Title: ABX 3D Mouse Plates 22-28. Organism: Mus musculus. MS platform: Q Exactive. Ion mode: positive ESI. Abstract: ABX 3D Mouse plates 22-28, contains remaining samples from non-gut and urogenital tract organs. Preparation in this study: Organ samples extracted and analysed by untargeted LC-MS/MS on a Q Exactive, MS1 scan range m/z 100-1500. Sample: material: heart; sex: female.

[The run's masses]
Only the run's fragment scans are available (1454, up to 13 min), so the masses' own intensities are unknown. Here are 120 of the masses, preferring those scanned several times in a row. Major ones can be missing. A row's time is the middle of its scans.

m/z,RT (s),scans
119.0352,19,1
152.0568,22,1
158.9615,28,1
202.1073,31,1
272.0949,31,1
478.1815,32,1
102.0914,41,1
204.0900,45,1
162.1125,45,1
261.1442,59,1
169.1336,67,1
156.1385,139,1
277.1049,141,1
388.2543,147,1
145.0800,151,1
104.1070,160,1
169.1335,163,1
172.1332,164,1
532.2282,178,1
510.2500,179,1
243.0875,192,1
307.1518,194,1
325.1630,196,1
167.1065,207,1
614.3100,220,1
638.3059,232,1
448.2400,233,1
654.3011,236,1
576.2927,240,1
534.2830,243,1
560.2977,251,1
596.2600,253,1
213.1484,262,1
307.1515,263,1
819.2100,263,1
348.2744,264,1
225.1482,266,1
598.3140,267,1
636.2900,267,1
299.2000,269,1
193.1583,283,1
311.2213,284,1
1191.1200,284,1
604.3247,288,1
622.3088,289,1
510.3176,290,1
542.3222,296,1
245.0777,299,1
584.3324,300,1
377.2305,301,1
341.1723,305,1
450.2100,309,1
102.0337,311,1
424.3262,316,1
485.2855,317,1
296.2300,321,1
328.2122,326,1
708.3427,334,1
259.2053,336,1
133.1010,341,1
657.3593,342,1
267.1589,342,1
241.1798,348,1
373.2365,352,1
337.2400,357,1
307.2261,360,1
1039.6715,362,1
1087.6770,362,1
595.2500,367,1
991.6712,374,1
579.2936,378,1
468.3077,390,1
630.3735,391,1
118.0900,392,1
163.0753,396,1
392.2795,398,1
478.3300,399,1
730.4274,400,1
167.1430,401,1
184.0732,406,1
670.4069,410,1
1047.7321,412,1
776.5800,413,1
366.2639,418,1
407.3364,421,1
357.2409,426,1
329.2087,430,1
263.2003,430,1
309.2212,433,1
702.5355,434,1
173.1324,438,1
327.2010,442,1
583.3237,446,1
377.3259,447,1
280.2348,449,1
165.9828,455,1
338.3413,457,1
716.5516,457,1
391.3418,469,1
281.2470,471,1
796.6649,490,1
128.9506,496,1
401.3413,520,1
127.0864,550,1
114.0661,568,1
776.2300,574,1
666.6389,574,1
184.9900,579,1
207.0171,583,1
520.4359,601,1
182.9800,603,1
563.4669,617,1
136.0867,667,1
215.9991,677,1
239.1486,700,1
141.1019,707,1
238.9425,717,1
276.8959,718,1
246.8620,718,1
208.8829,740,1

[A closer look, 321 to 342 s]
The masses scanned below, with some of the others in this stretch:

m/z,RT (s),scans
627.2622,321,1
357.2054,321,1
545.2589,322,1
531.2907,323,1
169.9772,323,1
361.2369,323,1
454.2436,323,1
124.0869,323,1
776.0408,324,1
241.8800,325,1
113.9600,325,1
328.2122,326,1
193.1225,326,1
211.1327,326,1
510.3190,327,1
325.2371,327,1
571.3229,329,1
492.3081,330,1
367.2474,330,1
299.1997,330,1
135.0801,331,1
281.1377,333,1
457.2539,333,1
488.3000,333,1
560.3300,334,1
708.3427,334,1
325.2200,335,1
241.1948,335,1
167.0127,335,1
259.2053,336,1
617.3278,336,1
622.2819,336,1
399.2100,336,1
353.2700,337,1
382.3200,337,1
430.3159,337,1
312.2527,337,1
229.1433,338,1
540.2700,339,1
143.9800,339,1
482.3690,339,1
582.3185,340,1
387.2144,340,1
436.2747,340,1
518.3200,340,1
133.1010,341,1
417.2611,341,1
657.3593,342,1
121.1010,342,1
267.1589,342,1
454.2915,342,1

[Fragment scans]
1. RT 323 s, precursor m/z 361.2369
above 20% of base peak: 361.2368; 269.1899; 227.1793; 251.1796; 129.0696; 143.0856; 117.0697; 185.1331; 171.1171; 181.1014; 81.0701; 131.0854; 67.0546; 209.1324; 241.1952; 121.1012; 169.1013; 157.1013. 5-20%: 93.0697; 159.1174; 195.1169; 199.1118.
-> The ion is C22H33O4+. (p = 1.00).
Annotated peaks: 361.2368 C22H33O4+ (precursor); 269.1899 C19H25O+ (loss of C3H8O3); 251.1796 C19H23+; 241.1952 C18H25+ (loss of C4H8O4); 227.1793 C17H23+ (loss of C5H10O4); 199.1118 C14H15O+ (loss of C8H18O3); 195.1169 C15H15+; 185.1331 C14H17+ (loss of C8H16O4); 181.1014 C14H13+; 171.1171 C13H15+ (loss of C9H18O4); 169.1013 C13H13+ (loss of C9H20O4); 159.1174 C12H15+; 157.1013 C12H13+; 143.0856 C11H11+; 131.0854 C10H11+; 129.0696 C10H9+; 121.1012 C9H13+; 117.0697 C9H9+; 93.0697 C7H9+; 81.0701 C6H9+; 67.0546 C5H7+

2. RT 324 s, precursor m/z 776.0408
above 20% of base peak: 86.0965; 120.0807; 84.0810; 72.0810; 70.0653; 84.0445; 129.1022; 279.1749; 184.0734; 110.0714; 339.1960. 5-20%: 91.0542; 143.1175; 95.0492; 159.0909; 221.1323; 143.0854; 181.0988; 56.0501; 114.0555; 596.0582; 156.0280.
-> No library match. No formula scored well. Fragments with one fitting formula: 143.0854 C11H11+, 129.1022 C6H13N2O+, 120.0807 C8H10N+, 114.0555 C5H8NO2+, 110.0714 C5H8N3+, 95.0492 C6H7O+, 91.0542 C7H7+, 86.0965 C5H12N+, 84.0810 C5H10N+, 84.0445 C4H6NO+, 72.0810 C4H10N+, 70.0653 C4H8N+, 56.0501 C3H6N+. Often a marker: 120.0807 (phenylalanine immonium), 110.0714 (histidine immonium), 84.0810 (lysine or pipecolate immonium); isomers are possible.

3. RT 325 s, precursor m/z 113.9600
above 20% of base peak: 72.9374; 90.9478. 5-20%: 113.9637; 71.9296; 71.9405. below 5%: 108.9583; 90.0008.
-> Reads as inorganic or metal-containing ion. (p = 0.80)

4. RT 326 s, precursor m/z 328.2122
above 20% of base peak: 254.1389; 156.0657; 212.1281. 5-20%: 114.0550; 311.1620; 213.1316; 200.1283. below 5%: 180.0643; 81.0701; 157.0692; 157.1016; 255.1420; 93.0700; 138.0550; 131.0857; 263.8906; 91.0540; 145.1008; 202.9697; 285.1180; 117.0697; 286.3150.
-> Tentative composition C17H30NO5+. (p = 0.60).
Annotated peaks: 254.1389 C13H20NO4+ (loss of C4H10O); 212.1281 C11H18NO3+ (loss of C6H12O2); 200.1283 C10H18NO3+ (loss of C7H12O2); 156.0657 C7H10NO3+ (loss of C10H20O2); 114.0550 C5H8NO2+; 81.0701 C6H9+

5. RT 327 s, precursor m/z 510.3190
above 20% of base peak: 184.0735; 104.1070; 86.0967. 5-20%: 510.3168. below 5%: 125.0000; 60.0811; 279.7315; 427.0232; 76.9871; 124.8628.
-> Tentatively the lipid LPC 16:1;O (C24H48NO8P, [M+H]+). (p = 0.94).
Annotated peaks: 510.3168 C24H49NO8P+ (precursor); 184.0735 C5H15NO4P+; 125.0000 C2H6O4P+; 104.1070 C5H14NO+; 86.0967 C5H12N+; 60.0811 C3H10N+

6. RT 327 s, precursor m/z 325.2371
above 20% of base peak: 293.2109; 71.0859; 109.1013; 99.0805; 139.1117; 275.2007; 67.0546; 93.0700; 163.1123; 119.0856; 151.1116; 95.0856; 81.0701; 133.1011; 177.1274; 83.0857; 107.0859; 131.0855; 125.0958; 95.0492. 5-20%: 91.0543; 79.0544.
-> Tentatively the lipid FA 18:3;O2 methyl ester (C19H32O4, [M+H]+). (p = 0.51).
Annotated peaks: 293.2109 C18H29O3+ (loss of CH4O); 275.2007 C18H27O2+; 177.1274 C12H17O+ (loss of C7H16O3); 163.1123 C11H15O+ (loss of C8H18O3); 151.1116 C10H15O+ (loss of C9H18O3); 139.1117 C9H15O+ (loss of C10H18O3); 133.1011 C10H13+ (loss of C9H20O4); 131.0855 C10H11+; 125.0958 C8H13O+; 119.0856 C9H11+; 109.1013 C8H13+; 107.0859 C8H11+; 99.0805 C6H11O+; 95.0856 C7H11+; 95.0492 C6H7O+; 93.0700 C7H9+; 91.0543 C7H7+; 83.0857 C6H11+; 81.0701 C6H9+; 79.0544 C6H7+; 71.0859 C5H11+; 67.0546 C5H7+

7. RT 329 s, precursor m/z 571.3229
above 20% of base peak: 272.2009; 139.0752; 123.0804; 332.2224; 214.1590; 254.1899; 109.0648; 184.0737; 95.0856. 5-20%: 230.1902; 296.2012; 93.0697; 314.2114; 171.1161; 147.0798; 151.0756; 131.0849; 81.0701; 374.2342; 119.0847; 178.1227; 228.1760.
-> Tentative composition C28H47N2O10+. (p = 0.60).
Annotated peaks: 374.2342 C22H32NO4+ (loss of C6H15NO6); 332.2224 C20H30NO3+; 314.2114 C20H28NO2+; 296.2012 C20H26NO+; 272.2009 C18H26NO+; 254.1899 C18H24N+; 230.1902 C16H24N+; 214.1590 C15H20N+; 178.1227 C11H16NO+; 171.1161 C13H15+; 151.0756 C9H11O2+; 147.0798 C10H11O+; 139.0752 C8H11O2+; 131.0849 C10H11+; 123.0804 C8H11O+; 119.0847 C9H11+; 109.0648 C7H9O+; 95.0856 C7H11+; 93.0697 C7H9+; 81.0701 C6H9+

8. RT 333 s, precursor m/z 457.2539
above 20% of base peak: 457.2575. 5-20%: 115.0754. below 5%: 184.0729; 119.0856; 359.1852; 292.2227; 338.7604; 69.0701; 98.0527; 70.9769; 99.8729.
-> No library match. No formula scored well. Fragments with one fitting formula: 119.0856 C9H11+, 115.0754 C6H11O2+, 69.0701 C5H9+.

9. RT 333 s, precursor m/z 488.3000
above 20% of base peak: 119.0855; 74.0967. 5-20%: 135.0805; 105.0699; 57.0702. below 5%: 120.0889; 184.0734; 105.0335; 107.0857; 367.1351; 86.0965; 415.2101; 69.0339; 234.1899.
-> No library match. Formula candidates: C28H42NO6+ 0.83. If C28H42NO6+: fragments: 135.0805 C9H11O+, 119.0855 C9H11+, 105.0699 C8H9+, 74.0967 C4H12N+, 57.0702 C4H9+.

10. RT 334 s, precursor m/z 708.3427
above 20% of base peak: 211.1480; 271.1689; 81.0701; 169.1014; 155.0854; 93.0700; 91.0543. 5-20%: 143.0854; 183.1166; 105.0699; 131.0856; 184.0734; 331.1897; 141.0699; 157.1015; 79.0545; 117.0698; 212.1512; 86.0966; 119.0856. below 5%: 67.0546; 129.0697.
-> C32H54NO16+; most likely C32H50O16 as [M+NH4]+. No structure assigned. (p = 0.84).
Annotated peaks: 331.1897 C20H27O4+; 271.1689 C18H23O2+; 211.1480 C16H19+; 183.1166 C14H15+; 169.1014 C13H13+; 157.1015 C12H13+; 155.0854 C12H11+; 143.0854 C11H11+; 141.0699 C11H9+; 131.0856 C10H11+; 129.0697 C10H9+; 119.0856 C9H11+; 117.0698 C9H9+; 105.0699 C8H9+; 93.0700 C7H9+; 91.0543 C7H7+; 81.0701 C6H9+; 79.0545 C6H7+; 67.0546 C5H7+

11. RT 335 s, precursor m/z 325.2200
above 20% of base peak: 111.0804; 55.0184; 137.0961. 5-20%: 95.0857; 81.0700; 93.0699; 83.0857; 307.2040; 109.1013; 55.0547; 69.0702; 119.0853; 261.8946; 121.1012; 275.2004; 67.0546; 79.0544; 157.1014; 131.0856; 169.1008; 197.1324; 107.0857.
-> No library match. Formula candidates: C19H33O2S+ 0.47. Fragments with one fitting formula: 137.0961 C9H13O+, 121.1012 C9H13+, 119.0853 C9H11+, 111.0804 C7H11O+, 109.1013 C8H13+, 107.0857 C8H11+, 95.0857 C7H11+, 93.0699 C7H9+, 83.0857 C6H11+, 81.0700 C6H9+, 79.0544 C6H7+, 69.0702 C5H9+, 67.0546 C5H7+, 55.0547 C4H7+, 55.0184 C3H3O+.

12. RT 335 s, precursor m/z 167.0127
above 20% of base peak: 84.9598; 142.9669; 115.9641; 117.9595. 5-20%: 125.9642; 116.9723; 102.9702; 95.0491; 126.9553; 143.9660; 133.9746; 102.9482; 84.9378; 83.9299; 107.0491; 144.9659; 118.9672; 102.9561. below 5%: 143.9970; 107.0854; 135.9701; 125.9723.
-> Reads as inorganic or metal-containing ion. (p = 0.80)

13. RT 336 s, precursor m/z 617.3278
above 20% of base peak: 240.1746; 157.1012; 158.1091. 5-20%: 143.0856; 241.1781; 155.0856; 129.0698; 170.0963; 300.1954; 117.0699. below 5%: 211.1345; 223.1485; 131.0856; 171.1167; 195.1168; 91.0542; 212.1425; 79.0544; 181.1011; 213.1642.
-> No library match. Formula candidates: C29H49N2O12+ 0.24. Fragments with one fitting formula: 170.0963 C12H12N+, 157.1012 C12H13+, 155.0856 C12H11+, 143.0856 C11H11+, 129.0698 C10H9+, 117.0699 C9H9+.

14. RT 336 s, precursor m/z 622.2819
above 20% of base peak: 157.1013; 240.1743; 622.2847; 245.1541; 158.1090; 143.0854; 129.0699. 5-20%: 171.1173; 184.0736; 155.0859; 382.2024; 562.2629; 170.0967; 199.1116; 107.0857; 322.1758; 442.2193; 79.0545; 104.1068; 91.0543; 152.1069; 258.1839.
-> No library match. No formula scored well. Fragments with one fitting formula: 171.1173 C13H15+, 170.0967 C12H12N+, 157.1013 C12H13+, 155.0859 C12H11+, 152.1069 C9H14NO+, 143.0854 C11H11+, 129.0699 C10H9+, 107.0857 C8H11+, 104.1068 C5H14NO+, 91.0543 C7H7+, 79.0545 C6H7+.

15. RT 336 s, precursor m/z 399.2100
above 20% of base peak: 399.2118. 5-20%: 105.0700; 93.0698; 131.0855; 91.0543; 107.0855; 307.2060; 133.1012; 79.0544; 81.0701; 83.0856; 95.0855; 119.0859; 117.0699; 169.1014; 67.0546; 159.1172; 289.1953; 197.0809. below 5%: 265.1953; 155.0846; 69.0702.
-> Tentative composition C23H31N2O2S+. This scan alone may not settle the call. (p = 0.83).
Annotated peaks: 399.2118 C23H31N2O2S+ (precursor); 307.2060 C22H27O+ (loss of CH4N2OS); 169.1014 C13H13+; 159.1172 C12H15+; 155.0846 C12H11+; 133.1012 C10H13+; 131.0855 C10H11+; 119.0859 C9H11+; 117.0699 C9H9+; 107.0855 C8H11+; 105.0700 C8H9+; 95.0855 C7H11+; 93.0698 C7H9+; 91.0543 C7H7+; 83.0856 C6H11+; 81.0701 C6H9+; 79.0544 C6H7+; 69.0702 C5H9+; 67.0546 C5H7+

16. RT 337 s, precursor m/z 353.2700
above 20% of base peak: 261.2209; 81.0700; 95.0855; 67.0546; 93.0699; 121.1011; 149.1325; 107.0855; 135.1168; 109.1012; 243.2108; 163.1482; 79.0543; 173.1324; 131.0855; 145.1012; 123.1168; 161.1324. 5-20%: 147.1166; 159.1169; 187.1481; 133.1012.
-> Tentatively the lipid MG 18:3 (C21H36O4, [M+H]+). (p = 0.57).
Annotated peaks: 261.2209 C18H29O+ (loss of C3H8O3); 243.2108 C18H27+; 187.1481 C14H19+; 173.1324 C13H17+; 163.1482 C12H19+ (loss of C9H18O4); 161.1324 C12H17+ (loss of C9H20O4); 159.1169 C12H15+; 149.1325 C11H17+; 147.1166 C11H15+; 145.1012 C11H13+; 135.1168 C10H15+; 133.1012 C10H13+; 131.0855 C10H11+; 123.1168 C9H15+; 121.1011 C9H13+; 109.1012 C8H13+; 107.0855 C8H11+; 95.0855 C7H11+; 93.0699 C7H9+; 81.0700 C6H9+; 79.0543 C6H7+; 67.0546 C5H7+

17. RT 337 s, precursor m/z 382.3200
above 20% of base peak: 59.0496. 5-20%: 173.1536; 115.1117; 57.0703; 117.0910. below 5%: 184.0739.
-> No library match. No formula scored well. Fragments with one fitting formula: 173.1536 C10H21O2+, 117.0910 C6H13O2+, 115.1117 C7H15O+, 59.0496 C3H7O+, 57.0703 C4H9+.

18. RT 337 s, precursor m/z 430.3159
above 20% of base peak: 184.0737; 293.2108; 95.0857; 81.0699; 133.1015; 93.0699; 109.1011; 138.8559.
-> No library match. No formula scored well. Fragments with one fitting formula: 133.1015 C10H13+, 109.1011 C8H13+, 95.0857 C7H11+, 93.0699 C7H9+, 81.0699 C6H9+.

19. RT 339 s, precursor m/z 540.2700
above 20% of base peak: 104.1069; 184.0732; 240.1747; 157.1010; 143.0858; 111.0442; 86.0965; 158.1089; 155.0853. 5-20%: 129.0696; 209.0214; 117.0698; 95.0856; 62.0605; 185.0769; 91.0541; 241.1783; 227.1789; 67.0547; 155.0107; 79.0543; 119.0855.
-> Tentative composition C25H44NNaO8P+. This ion alone may not settle the call. (p = 0.52).
Annotated peaks: 240.1747 C17H22N+; 227.1789 C17H23+; 157.1010 C12H13+; 155.0853 C12H11+; 143.0858 C11H11+; 129.0696 C10H9+; 119.0855 C9H11+; 117.0698 C9H9+; 111.0442 C6H7O2+; 104.1069 C5H14NO+; 95.0856 C7H11+; 91.0541 C7H7+; 86.0965 C5H12N+; 79.0543 C6H7+; 67.0547 C5H7+; 62.0605 C2H8NO+

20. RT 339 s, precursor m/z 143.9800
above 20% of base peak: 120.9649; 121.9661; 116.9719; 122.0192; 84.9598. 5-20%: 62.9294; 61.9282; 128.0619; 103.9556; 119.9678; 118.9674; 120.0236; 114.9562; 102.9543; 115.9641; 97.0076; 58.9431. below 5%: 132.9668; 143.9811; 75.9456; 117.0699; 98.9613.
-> Reads as inorganic or metal-containing ion. (p = 0.80)

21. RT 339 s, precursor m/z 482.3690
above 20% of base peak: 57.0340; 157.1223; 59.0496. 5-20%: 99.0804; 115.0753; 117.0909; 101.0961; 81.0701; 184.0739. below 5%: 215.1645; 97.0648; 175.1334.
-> C24H52NO8+; most likely C24H48O8 as [M+NH4]+. No structure assigned. (p = 0.88). Class: Organooxygen compounds.
Annotated peaks: 215.1645 C12H23O3+; 157.1223 C9H17O2+; 117.0909 C6H13O2+; 115.0753 C6H11O2+; 101.0961 C6H13O+; 99.0804 C6H11O+; 97.0648 C6H9O+; 81.0701 C6H9+; 59.0496 C3H7O+; 57.0340 C3H5O+
Chance of each structure for C24H48O8 [M+NH4]+: C=CCOCC(C)OCC(C)OCC(C)OCC(C)OCC(C)OCC(C)OCC(C)O (in silico), p=0.22; not listed, p=0.78

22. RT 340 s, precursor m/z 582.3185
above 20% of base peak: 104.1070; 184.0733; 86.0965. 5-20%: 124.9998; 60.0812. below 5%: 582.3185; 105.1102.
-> Tentative composition C30H49NO8P+. (p = 0.76). Class: Glycerophospholipids.
Annotated peaks: 582.3185 C30H49NO8P+ (precursor); 184.0733 C5H15NO4P+; 124.9998 C2H6O4P+; 104.1070 C5H14NO+; 86.0965 C5H12N+; 60.0812 C3H10N+

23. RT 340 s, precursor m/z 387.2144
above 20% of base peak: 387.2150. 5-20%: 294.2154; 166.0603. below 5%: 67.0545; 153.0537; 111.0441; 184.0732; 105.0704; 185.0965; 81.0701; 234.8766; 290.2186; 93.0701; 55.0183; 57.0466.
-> Tentative composition C21H32NaO5+. (p = 0.55).
Annotated peaks: 387.2150 C21H32NaO5+ (precursor); 185.0965 C13H13O+; 153.0537 C8H9O3+; 111.0441 C6H7O2+; 105.0704 C8H9+; 93.0701 C7H9+; 81.0701 C6H9+; 67.0545 C5H7+; 55.0183 C3H3O+

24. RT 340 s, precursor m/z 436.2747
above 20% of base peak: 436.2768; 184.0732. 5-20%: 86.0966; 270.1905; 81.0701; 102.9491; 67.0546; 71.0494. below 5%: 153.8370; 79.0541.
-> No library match. No formula scored well. Fragments with one fitting formula: 86.0966 C5H12N+, 81.0701 C6H9+, 79.0541 C6H7+, 71.0494 C4H7O+, 67.0546 C5H7+.

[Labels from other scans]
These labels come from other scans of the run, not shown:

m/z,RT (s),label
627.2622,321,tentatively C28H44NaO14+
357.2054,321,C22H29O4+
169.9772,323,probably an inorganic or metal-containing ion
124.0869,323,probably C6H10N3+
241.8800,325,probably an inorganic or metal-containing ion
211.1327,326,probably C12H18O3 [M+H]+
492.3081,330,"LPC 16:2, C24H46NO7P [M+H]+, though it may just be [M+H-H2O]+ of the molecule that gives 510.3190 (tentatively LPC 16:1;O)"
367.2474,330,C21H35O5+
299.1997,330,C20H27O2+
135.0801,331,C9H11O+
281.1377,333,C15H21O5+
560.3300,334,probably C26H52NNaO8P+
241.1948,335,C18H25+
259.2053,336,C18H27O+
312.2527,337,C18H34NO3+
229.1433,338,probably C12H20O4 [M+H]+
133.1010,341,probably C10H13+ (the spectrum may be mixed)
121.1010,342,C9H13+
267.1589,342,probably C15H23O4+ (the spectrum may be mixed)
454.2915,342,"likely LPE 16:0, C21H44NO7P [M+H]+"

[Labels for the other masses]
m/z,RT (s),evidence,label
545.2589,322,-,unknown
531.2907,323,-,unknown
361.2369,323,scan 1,C22H33O4+
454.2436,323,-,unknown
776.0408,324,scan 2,unknown
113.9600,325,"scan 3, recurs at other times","probably an inorganic or metal-containing ion (perhaps background, or a peak's tail)"
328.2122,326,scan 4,tentatively C17H30NO5+
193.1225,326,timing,probably [M+H-H2O]+ of the molecule that gives 211.1327 (C12H18O3)
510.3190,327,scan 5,"tentatively LPC 16:1;O, C24H48NO8P [M+H]+"
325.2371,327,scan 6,"tentatively FA 18:3;O2 methyl ester, C19H32O4 [M+H]+"
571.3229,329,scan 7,tentatively C28H47N2O10+
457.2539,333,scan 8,unknown
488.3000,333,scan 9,unknown
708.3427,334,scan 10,probably C32H50O16 [M+NH4]+
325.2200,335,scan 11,unknown
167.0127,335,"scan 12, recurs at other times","probably an inorganic or metal-containing ion (perhaps background, or a peak's tail)"
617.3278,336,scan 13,unknown
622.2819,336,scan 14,unknown
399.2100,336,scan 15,tentatively C23H31N2O2S+
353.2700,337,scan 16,"tentatively MG 18:3, C21H36O4 [M+H]+"
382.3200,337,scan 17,unknown
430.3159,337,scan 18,unknown
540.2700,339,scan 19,tentatively C25H44NNaO8P+
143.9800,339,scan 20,probably an inorganic or metal-containing ion
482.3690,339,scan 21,probably C24H48O8 [M+NH4]+
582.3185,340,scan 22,tentatively C30H49NO8P+
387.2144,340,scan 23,tentatively C21H32NaO5+
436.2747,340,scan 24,unknown
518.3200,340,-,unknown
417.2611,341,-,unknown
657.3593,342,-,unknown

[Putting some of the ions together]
- At 326 s, 2 masses probably come from one molecule, C12H18O3: 211.1327 [M+H]+ and 193.1225 [M+H-H2O]+.